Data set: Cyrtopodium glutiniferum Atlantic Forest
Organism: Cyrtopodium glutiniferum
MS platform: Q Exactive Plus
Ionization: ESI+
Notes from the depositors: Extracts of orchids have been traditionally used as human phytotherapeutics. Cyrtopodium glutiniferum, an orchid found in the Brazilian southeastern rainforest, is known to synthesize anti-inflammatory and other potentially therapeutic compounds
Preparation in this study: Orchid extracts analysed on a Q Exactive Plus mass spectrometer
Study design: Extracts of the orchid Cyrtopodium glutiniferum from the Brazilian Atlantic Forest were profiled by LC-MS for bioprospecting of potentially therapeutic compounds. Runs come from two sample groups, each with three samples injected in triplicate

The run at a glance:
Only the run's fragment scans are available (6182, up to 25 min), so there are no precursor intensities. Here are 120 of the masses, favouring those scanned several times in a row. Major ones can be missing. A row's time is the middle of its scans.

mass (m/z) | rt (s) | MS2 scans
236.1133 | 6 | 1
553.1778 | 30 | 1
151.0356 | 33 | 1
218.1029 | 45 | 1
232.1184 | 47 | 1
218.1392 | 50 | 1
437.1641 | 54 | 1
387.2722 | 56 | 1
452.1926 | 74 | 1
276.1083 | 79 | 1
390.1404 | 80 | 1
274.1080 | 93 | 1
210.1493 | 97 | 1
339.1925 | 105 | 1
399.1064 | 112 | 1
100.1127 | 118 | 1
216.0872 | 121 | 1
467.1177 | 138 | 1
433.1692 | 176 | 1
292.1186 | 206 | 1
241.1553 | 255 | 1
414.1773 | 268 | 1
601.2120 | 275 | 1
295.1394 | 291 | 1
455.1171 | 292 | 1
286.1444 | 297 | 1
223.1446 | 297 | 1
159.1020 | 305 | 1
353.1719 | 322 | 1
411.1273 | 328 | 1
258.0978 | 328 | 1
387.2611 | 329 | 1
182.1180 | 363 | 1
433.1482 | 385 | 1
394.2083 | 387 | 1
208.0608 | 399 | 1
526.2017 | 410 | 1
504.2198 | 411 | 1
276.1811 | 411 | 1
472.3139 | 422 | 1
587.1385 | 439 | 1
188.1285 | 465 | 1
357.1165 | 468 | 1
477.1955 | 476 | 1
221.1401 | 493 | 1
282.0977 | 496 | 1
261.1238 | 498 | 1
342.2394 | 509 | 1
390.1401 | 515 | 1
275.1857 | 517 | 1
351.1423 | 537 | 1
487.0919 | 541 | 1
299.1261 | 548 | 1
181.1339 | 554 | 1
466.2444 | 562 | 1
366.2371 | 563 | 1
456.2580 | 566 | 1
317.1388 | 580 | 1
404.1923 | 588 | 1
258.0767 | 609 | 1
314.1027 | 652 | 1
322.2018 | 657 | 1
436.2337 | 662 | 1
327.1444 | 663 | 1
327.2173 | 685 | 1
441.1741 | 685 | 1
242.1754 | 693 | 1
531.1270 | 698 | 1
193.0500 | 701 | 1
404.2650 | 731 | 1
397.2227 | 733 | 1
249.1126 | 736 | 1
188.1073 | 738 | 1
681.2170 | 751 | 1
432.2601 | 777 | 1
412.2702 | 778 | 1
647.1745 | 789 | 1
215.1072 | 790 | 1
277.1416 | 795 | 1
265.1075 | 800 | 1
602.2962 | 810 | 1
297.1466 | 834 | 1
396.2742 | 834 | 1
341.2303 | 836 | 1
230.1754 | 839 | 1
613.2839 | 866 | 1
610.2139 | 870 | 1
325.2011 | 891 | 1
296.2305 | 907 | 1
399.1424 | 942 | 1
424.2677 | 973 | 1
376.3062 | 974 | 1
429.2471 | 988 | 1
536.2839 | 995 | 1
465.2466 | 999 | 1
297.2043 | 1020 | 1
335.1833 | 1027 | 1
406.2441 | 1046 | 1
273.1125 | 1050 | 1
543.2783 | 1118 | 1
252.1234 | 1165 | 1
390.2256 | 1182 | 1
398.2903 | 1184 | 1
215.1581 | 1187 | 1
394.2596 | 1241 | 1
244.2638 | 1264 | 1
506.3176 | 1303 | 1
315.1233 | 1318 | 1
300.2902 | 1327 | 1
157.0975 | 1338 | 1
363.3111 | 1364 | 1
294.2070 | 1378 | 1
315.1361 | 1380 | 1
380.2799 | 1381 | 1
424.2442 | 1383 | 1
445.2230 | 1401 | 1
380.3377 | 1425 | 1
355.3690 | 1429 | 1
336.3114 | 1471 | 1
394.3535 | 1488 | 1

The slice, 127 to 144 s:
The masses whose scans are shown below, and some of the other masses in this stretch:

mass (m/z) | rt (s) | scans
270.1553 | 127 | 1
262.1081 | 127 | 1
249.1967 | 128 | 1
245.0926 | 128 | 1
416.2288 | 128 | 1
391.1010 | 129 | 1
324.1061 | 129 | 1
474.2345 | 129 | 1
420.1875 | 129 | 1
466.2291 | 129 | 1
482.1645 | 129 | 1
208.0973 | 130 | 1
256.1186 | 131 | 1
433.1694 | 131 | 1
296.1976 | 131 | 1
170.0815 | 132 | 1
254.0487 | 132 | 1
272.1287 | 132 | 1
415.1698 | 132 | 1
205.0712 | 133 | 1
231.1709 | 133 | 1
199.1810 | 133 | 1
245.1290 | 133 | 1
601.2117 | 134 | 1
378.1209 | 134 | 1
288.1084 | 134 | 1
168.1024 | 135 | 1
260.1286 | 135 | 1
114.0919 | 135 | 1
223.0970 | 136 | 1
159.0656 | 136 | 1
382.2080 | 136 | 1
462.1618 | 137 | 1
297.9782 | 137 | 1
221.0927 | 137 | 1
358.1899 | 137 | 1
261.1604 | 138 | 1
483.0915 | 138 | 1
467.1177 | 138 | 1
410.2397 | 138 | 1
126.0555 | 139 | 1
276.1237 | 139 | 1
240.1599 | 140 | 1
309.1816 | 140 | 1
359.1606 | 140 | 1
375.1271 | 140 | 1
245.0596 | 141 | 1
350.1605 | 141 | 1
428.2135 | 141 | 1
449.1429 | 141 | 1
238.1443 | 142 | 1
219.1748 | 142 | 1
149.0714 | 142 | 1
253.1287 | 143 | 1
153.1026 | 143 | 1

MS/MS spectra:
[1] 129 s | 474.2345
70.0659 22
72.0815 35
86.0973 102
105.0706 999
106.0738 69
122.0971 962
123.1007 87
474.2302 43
Small ions: 122.0971 C8H12N+, 105.0706 C8H9+, 86.0973 C5H12N+. No confident formula. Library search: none.

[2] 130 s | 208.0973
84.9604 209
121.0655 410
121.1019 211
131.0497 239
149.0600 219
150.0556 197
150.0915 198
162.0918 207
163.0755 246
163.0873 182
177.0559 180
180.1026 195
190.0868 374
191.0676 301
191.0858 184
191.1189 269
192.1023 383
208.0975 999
The ion is C11H14NO3+. Estimated probability 1.00.
Fragment ions:
  208.0975: C11H14NO3+ precursor
  190.0868: C11H12NO2+ (H2O lost)
  180.1026: C10H14NO2+ (CO lost)
  177.0559: C10H9O3+ (CH5N lost)
  163.0755: C10H11O2+ (CH3NO lost)
  162.0918: C10H12NO+ (CH2O2 lost)
  150.0915: C9H12NO+ (C2H2O2 lost)
  150.0556: C8H8NO2+ (C3H6O lost)
  149.0600: C9H9O2+ (C2H5NO lost)
  131.0497: C9H7O+ (C2H7NO2 lost)
  121.1019: C9H13+ (C2HNO3 lost)
  121.0655: C8H9O+ (C3H5NO2 lost)
Chance of each structure for C11H13NO3 [M+H]+:
  16% N-acetylphenylalanine, CC(=O)NC(Cc1ccccc1)C(=O)O
  84% not listed

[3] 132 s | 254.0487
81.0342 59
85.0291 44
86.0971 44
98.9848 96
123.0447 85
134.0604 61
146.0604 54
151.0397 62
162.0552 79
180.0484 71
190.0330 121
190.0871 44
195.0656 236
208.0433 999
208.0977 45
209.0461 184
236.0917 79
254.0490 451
Likely formula C11H11NO4S ([M+H]+, ion C11H12NO4S+). Estimated probability 0.78.
Fragment ions:
  254.0490: C11H12NO4S+ precursor
  208.0433: C10H10NO2S+ (CH2O2 lost)
  195.0656: C10H11O4+ (CHNS lost)
  190.0871: C11H12NO2+ (O2S lost)
  190.0330: C10H8NOS+ (CH2O2 + H2O lost)
  180.0484: C9H10NOS+ (C2H2O3 lost)
  162.0552: C9H8NO2+ (C2H4O2S lost)
  151.0397: C8H7O3+
  146.0604: C9H8NO+
  134.0604: C8H8NO+
  123.0447: C7H7O2+
  85.0291: C4H5O2+
  81.0342: C5H5O+

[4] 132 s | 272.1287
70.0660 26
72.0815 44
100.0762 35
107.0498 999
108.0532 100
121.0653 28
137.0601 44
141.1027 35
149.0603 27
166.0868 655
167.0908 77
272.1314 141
Likely formula C16H17NO3 ([M+H]+, ion C16H18NO3+). Estimated probability 0.97.
Fragment ions:
  272.1314: C16H18NO3+ precursor
  166.0868: C9H12NO2+
  137.0601: C8H9O2+
  107.0498: C7H7O+
  72.0815: C4H10N+
Chance of each structure for C16H17NO3 [M+H]+:
  9% Oc1ccc(CN2CCc3cc(O)c(O)cc3C2)cc1 (in silico)
  4% 2-[(4-hydroxyphenyl)methylamino]-3-phenylpropanoic acid, O=C(O)C(Cc1ccccc1)NCc1ccc(O)cc1
  87% not listed

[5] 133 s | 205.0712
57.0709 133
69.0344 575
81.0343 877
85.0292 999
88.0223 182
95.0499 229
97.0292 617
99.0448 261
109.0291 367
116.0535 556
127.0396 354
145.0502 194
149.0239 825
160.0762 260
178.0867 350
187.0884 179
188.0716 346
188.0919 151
The ion is C8H13O6+. Estimated probability 0.99.
Fragment ions:
  145.0502: C6H9O4+ (C2H4O2 lost)
  127.0396: C6H7O3+ (C2H6O3 lost)
  109.0291: C6H5O2+
  99.0448: C5H7O2+
  97.0292: C5H5O2+
  95.0499: C6H7O+
  85.0292: C4H5O2+
  81.0343: C5H5O+
  69.0344: C4H5O+
  57.0709: C4H9+

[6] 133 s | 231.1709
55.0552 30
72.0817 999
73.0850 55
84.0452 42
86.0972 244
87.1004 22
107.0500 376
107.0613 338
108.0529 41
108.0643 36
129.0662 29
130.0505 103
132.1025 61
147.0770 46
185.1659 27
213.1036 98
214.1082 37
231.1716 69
Likely formula C11H22N2O3 ([M+H]+, ion C11H23N2O3+). Estimated probability 1.00. Likely class: Carboxylic acids and derivatives.
Fragment ions:
  231.1716: C11H23N2O3+ precursor
  147.0770: C5H11N2O3+ (C6H12 lost)
  132.1025: C6H14NO2+ (C5H9NO lost)
  130.0505: C5H8NO3+
  107.0613: C6H7N2+
  107.0500: C7H7O+
  86.0972: C5H12N+
  84.0452: C4H6NO+
  72.0817: C4H10N+

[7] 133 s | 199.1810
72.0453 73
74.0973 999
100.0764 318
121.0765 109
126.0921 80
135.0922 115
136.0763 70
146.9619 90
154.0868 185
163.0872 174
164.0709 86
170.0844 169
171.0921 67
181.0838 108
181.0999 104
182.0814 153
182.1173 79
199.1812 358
Likely formula C11H22N2O ([M+H]+, ion C11H23N2O+). Estimated probability 0.94. Likely class: Organic carbonic acids and derivatives.
Fragment ions:
  199.1812: C11H23N2O+ precursor
  126.0921: C7H12NO+ (C4H11N lost)
  100.0764: C5H10NO+ (C6H13N lost)
  74.0973: C4H12N+
  72.0453: C3H6NO+
Chance of each structure for C11H22N2O [M+H]+:
  16% 3-cyclohexyl-1,1-diethylurea, CCN(CC)C(=O)NC1CCCCC1
  5% 3-(cyclopentylmethyl)-1,1-diethylurea, CCN(CC)C(=O)NCC1CCCC1
  79% not listed

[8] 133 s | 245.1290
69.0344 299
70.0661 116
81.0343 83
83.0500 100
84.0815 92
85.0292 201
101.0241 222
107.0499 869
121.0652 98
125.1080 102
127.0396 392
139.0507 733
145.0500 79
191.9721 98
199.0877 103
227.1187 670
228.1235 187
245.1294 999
The ion is C14H17N2O2+. Estimated probability 0.96.
Fragment ions:
  245.1294: C14H17N2O2+ precursor
  227.1187: C14H15N2O+ (H2O lost)
  199.0877: C12H11N2O+ (C2H6O lost)
  139.0507: C6H7N2O2+
  125.1080: C7H13N2+
  121.0652: C8H9O+
  107.0499: C7H7O+
  85.0292: C4H5O2+
  84.0815: C5H10N+
  83.0500: C5H7O+
  81.0343: C5H5O+
  70.0661: C4H8N+
  69.0344: C4H5O+

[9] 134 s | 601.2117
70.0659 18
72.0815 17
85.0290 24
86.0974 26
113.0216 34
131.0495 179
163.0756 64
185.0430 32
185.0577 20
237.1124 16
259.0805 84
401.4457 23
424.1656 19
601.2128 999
Formula C33H25FN8O3 ([M+H]+), rings plus double bonds: 25. No structure assigned.
Fragment ions:
  601.2128: C33H26FN8O3+ precursor
  259.0805: C18H10FN+•
  185.0577: C8H5N6+
  131.0495: C9H7O+
  86.0974: C5H12N+
  85.0290: C4H5O2+
  72.0815: C4H10N+
  70.0659: C4H8N+

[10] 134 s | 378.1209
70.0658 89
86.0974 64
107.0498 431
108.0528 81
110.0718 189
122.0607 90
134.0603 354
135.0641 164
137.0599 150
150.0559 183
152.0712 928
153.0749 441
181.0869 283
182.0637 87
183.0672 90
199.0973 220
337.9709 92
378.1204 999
Small ions: 152.0712 C8H10NO2+, 134.0603 C8H8NO+, 122.0607 C7H8NO+, 110.0718 C5H8N3+, 107.0498 C7H7O+, 86.0974 C5H12N+, 70.0658 C4H8N+. Possible markers: 110.0718 (histidine immonium). No confident formula. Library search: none.

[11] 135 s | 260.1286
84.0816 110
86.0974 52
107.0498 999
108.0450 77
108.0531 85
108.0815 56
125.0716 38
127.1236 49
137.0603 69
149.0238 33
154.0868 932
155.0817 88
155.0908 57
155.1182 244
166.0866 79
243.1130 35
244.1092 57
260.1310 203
Likely formula C15H17NO3 ([M+H]+, ion C15H18NO3+). Estimated probability 0.96.
Fragment ions:
  260.1310: C15H18NO3+ precursor
  166.0866: C9H12NO2+ (C6H6O lost)
  154.0868: C8H12NO2+
  137.0603: C8H9O2+
  108.0815: C7H10N+
  108.0450: C6H6NO+
  107.0498: C7H7O+
  86.0974: C5H12N+
  84.0816: C5H10N+

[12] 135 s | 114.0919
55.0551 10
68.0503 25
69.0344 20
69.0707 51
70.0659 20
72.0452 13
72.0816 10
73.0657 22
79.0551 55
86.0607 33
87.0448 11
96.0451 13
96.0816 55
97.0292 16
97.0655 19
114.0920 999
The ion is C6H12NO+. Estimated probability 1.00.
Fragment ions:
  114.0920: C6H12NO+ precursor
  97.0655: C6H9O+ (NH3 lost)
  96.0816: C6H10N+ (H2O lost)
  86.0607: C4H8NO+ (C2H4 lost)
  79.0551: C6H7+ (H2O + NH3 lost)
  73.0657: C4H9O+ (C2H3N lost)
  72.0816: C4H10N+ (C2H2O lost)
  72.0452: C3H6NO+ (C3H6 lost)
  70.0659: C4H8N+ (C2H4O lost)
  69.0707: C5H9+ (CH3NO lost)
  69.0344: C4H5O+ (C2H7N lost)
  68.0503: C4H6N+ (C2H6O lost)
  55.0551: C4H7+ (C2H5NO lost)

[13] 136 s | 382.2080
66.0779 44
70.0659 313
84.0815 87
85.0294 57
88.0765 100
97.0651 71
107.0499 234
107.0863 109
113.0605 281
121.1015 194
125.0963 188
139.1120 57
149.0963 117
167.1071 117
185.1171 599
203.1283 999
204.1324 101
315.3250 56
The ion is C16H32NO9+. Estimated probability 1.00.
Fragment ions:
  203.1283: C10H19O4+
  167.1071: C10H15O2+
  149.0963: C10H13O+
  139.1120: C9H15O+
  125.0963: C8H13O+
  121.1015: C9H13+
  113.0605: C6H9O2+
  107.0863: C8H11+
  107.0499: C7H7O+
  97.0651: C6H9O+
  85.0294: C4H5O2+

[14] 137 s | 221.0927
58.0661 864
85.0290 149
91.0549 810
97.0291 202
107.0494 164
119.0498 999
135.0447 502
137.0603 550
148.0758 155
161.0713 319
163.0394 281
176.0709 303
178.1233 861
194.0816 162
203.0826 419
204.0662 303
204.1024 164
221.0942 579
The ion is C11H13N2O3+. Estimated probability 0.97.
Fragment ions:
  221.0942: C11H13N2O3+ precursor
  204.0662: C11H10NO3+ (NH3 lost)
  203.0826: C11H11N2O2+ (H2O lost)
  194.0816: C10H12NO3+ (HCN lost)
  176.0709: C10H10NO2+ (CH3NO lost)
  163.0394: C9H7O3+ (C2H6N2 lost)
  161.0713: C9H9N2O+ (C2H4O2 lost)
  148.0758: C9H10NO+ (C2H3NO2 lost)
  137.0603: C8H9O2+ (C3H4N2O lost)
  135.0447: C8H7O2+ (C3H6N2O lost)
  119.0498: C8H7O+
  107.0494: C7H7O+
  97.0291: C5H5O2+
  91.0549: C7H7+
  85.0290: C4H5O2+
  58.0661: C3H8N+
Chance of each structure for C11H12N2O3 [M+H]+:
  11% N#CCC(=O)NCCc1ccc(O)c(O)c1 (in silico)
  89% not listed

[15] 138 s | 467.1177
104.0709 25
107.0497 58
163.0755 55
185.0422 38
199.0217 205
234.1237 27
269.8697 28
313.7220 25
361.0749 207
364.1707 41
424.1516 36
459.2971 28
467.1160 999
Ion formula probably C19H24NaO12+. Estimated probability 0.51.
Fragment ions:
  467.1160: C19H24NaO12+ precursor
  361.0749: C12H18NaO11+
  199.0217: C6H8NaO6+
  185.0422: C6H10NaO5+
  163.0755: C10H11O2+
  107.0497: C7H7O+

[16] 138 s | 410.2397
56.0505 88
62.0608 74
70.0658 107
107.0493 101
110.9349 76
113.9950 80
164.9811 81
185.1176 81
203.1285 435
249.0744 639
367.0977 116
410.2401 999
Small ions: 107.0493 C7H7O+, 70.0658 C4H8N+, 62.0608 C2H8NO+. Possible markers: 70.0658 (proline immonium). No confident formula. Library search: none.

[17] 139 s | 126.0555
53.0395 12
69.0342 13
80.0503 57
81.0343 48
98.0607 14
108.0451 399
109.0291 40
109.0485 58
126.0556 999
The ion is C6H8NO2+. Estimated probability 1.00.
Fragment ions:
  126.0556: C6H8NO2+ precursor
  109.0291: C6H5O2+ (NH3 lost)
  108.0451: C6H6NO+ (H2O lost)
  81.0343: C5H5O+ (CH3NO lost)
  80.0503: C5H6N+ (CH2O2 lost)

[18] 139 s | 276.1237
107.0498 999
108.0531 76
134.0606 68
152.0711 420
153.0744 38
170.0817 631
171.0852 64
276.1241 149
Likely formula C15H17NO4 ([M+H]+, ion C15H18NO4+). Estimated probability 0.94.
Fragment ions:
  276.1241: C15H18NO4+ precursor
  170.0817: C8H12NO3+
  152.0711: C8H10NO2+
  134.0606: C8H8NO+
  107.0498: C7H7O+

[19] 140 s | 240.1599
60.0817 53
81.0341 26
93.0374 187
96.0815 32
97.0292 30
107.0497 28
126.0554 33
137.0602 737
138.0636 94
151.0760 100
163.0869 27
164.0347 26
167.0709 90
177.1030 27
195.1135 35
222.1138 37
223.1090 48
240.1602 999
Ion formula probably C13H22NO3+. Estimated probability 0.79.
Fragment ions:
  240.1602: C13H22NO3+ precursor
  167.0709: C9H11O3+ (C4H11N lost)
  151.0760: C9H11O2+ (C4H11NO lost)
  137.0602: C8H9O2+
  126.0554: C6H8NO2+
  97.0292: C5H5O2+
  96.0815: C6H10N+
  60.0817: C3H10N+

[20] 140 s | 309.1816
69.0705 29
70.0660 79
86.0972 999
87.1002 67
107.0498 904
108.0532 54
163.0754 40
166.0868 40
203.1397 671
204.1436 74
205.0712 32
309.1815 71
Likely formula C16H24N2O4 ([M+H]+, ion C16H25N2O4+). Estimated probability 0.88. Likely class: Carboxylic acids and derivatives.
Fragment ions:
  309.1815: C16H25N2O4+ precursor
  203.1397: C9H19N2O3+
  163.0754: C10H11O2+
  107.0498: C7H7O+
  86.0972: C5H12N+
  70.0660: C4H8N+

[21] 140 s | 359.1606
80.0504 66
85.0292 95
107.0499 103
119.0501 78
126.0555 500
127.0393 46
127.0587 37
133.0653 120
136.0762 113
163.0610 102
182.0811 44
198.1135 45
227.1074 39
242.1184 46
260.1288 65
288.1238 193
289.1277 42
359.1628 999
Ranked ion formulas (unconfirmed): C19H23N2O5+, score 0.67. Top candidate: [M+H]+ of C19H22N2O5. Assuming C19H23N2O5+: peaks explained: 288.1238 C16H18NO4+, 260.1288 C15H18NO3+, 242.1184 C15H16NO2+, 227.1074 C15H15O2+, 198.1135 C10H16NO3+, 163.0610 C6H11O5+, 136.0762 C8H10NO+, 133.0653 C9H9O+, 127.0393 C6H7O3+, 126.0555 C6H8NO2+, 119.0501 C8H7O+, 107.0499 C7H7O+, 85.0292 C4H5O2+, 80.0504 C5H6N+. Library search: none.

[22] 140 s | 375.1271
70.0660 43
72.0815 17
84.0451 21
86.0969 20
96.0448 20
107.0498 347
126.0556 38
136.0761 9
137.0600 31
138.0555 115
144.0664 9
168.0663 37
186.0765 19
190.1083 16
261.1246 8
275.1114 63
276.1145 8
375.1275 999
Small ions: 168.0663 C8H10NO3+, 138.0555 C7H8NO2+, 126.0556 C6H8NO2+, 107.0498 C7H7O+, 96.0448 C5H6NO+, 86.0969 C5H12N+, 84.0451 C4H6NO+, 70.0660 C4H8N+. No confident formula. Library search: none.

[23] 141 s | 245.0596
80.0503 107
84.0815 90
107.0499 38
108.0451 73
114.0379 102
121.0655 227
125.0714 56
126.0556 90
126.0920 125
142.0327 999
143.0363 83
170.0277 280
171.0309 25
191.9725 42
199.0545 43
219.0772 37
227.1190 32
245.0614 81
Likely formula C9H12N2O4S ([M+H]+, ion C9H13N2O4S+). Estimated probability 0.91. Likely class: Carboxylic acids and derivatives.
Fragment ions:
  245.0614: C9H13N2O4S+ precursor
  199.0545: C8H11N2O2S+ (CH2O2 lost)
  170.0277: C7H8NO2S+ (C2H5NO2 lost)
  142.0327: C6H8NOS+
  126.0920: C7H12NO+
  126.0556: C6H8NO2+
  125.0714: C6H9N2O+
  121.0655: C8H9O+
  114.0379: C5H8NS+
  108.0451: C6H6NO+
  84.0815: C5H10N+
  80.0503: C5H6N+
Chance of each structure for C9H12N2O4S [M+H]+:
  10% O=C(O)CNC(=O)C1CSC2CCC(=O)N21 (in silico)
  5% O=C(O)CNC(=O)C12CCC(=O)N1CCS2 (in silico)
  85% not listed

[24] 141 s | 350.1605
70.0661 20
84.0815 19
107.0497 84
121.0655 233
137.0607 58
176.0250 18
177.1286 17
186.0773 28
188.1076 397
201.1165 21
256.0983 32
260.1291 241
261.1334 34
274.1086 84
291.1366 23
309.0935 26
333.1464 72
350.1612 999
Neutral losses: C6H10O5 to 188.1076. Ranked ion formulas (unconfirmed): C18H24NO6+, score 0.80. Assuming C18H24NO6+: fragments: 274.1086 C15H16NO4+, 260.1291 C15H18NO3+, 256.0983 C15H14NO3+, 188.1076 C12H14NO+, 186.0773 C8H12NO4+, 177.1286 C12H17O+, 137.0607 C8H9O2+, 121.0655 C8H9O+, 107.0497 C7H7O+. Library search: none.

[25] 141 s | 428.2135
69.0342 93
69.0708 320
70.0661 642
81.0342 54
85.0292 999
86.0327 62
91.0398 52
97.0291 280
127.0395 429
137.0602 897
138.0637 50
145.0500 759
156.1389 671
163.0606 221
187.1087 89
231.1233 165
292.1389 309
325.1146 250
The ion is C17H34NO11+. Estimated probability 0.98.
Fragment ions:
  325.1146: C12H21O10+
  231.1233: C11H19O5+
  163.0606: C6H11O5+
  156.1389: C9H18NO+
  145.0500: C6H9O4+
  137.0602: C8H9O2+
  127.0395: C6H7O3+
  97.0291: C5H5O2+
  91.0398: C3H7O3+
  85.0292: C4H5O2+
  81.0342: C5H5O+
  69.0708: C5H9+
  69.0342: C4H5O+

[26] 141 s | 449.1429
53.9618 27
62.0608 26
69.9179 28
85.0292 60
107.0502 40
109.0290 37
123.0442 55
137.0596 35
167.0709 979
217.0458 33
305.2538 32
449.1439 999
Likely formula C17H30O11 ([M+K]+, ion C17H30KO11+). Another ion of the same compound would help confirm this. Estimated probability 0.91.
Fragment ions:
  449.1439: C17H30KO11+ precursor
  167.0709: C9H11O3+
  123.0442: C7H7O2+
  107.0502: C7H7O+
  85.0292: C4H5O2+

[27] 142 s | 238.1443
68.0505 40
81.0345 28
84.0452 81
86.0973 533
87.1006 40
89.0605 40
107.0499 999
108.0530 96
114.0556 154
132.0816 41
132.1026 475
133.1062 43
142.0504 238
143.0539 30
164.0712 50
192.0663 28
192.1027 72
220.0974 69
Likely formula C13H19NO3 ([M+H]+, ion C13H20NO3+). Estimated probability 0.96. Likely class: Carboxylic acids and derivatives.
Fragment ions:
  192.1027: C11H14NO2+ (C2H6O lost)
  164.0712: C9H10NO2+ (C4H10O lost)
  142.0504: C6H8NO3+ (C7H12 lost)
  132.1026: C6H14NO2+
  132.0816: C9H10N+
  114.0556: C5H8NO2+
  107.0499: C7H7O+
  86.0973: C5H12N+
  84.0452: C4H6NO+

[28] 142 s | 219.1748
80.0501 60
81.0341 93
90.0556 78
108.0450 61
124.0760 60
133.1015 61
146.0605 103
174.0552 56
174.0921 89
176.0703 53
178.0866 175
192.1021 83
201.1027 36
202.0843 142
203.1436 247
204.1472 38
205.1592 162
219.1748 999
The ion is C15H23O+.

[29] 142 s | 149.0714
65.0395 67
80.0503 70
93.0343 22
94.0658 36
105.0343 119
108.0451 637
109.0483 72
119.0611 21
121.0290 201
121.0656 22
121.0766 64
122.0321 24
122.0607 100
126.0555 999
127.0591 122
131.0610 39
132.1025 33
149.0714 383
Ion formula probably C8H9N2O+.

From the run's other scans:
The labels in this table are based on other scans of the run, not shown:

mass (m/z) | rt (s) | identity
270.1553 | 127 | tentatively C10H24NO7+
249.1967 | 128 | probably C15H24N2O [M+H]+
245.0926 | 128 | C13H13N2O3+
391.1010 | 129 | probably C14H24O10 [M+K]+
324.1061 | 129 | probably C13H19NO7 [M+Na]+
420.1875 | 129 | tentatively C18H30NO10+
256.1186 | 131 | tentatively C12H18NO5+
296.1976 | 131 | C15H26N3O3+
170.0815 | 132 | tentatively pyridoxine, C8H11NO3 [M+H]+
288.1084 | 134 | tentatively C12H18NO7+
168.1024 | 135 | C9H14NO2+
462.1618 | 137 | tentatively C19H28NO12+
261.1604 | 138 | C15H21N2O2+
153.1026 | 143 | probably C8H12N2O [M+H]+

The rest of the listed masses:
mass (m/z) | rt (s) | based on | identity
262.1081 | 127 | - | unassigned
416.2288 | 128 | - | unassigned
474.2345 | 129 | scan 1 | unassigned
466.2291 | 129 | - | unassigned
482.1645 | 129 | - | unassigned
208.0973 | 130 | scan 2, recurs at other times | C11H14NO3+ (perhaps background, or a peak's tail)
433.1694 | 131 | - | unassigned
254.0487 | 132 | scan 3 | probably C11H11NO4S [M+H]+
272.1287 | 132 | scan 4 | probably C16H17NO3 [M+H]+
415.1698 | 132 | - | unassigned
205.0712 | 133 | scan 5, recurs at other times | C8H13O6+ (perhaps background, or a peak's tail)
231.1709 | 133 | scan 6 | probably C11H22N2O3 [M+H]+
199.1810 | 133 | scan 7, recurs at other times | probably C11H22N2O [M+H]+ (perhaps background, or a peak's tail)
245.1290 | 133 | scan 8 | C14H17N2O2+
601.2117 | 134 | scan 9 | probably C33H25FN8O3 [M+H]+
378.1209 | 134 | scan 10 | unassigned
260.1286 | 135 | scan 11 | probably C15H17NO3 [M+H]+
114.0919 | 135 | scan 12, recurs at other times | C6H12NO+ (perhaps background, or a peak's tail)
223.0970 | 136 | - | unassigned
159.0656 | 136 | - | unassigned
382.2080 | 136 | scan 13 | C16H32NO9+
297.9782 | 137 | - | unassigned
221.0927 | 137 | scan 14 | C11H13N2O3+
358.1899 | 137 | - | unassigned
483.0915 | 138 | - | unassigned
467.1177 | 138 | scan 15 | tentatively C19H24NaO12+
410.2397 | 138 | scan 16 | unassigned
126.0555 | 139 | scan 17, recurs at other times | C6H8NO2+ (perhaps background, or a peak's tail)
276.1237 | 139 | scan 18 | probably C15H17NO4 [M+H]+
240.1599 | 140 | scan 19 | tentatively C13H22NO3+
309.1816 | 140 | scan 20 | probably C16H24N2O4 [M+H]+
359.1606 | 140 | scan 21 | unassigned
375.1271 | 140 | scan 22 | unassigned
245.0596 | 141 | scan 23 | probably C9H12N2O4S [M+H]+
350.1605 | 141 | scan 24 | unassigned
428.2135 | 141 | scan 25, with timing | probably [M+NH4]+ of the molecule that gives 449.1429 (C17H30O11)
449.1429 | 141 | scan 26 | probably C17H30O11 [M+K]+
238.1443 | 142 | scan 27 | probably C13H19NO3 [M+H]+
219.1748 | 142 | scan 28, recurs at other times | probably C15H23O+ (perhaps background, or a peak's tail)
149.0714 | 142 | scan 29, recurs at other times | tentatively C8H9N2O+ (perhaps background, or a peak's tail)
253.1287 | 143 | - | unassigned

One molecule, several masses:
- At 141 s, 2 masses probably come from one molecule, C17H30O11: 449.1429 [M+K]+ and 428.2135 [M+NH4]+.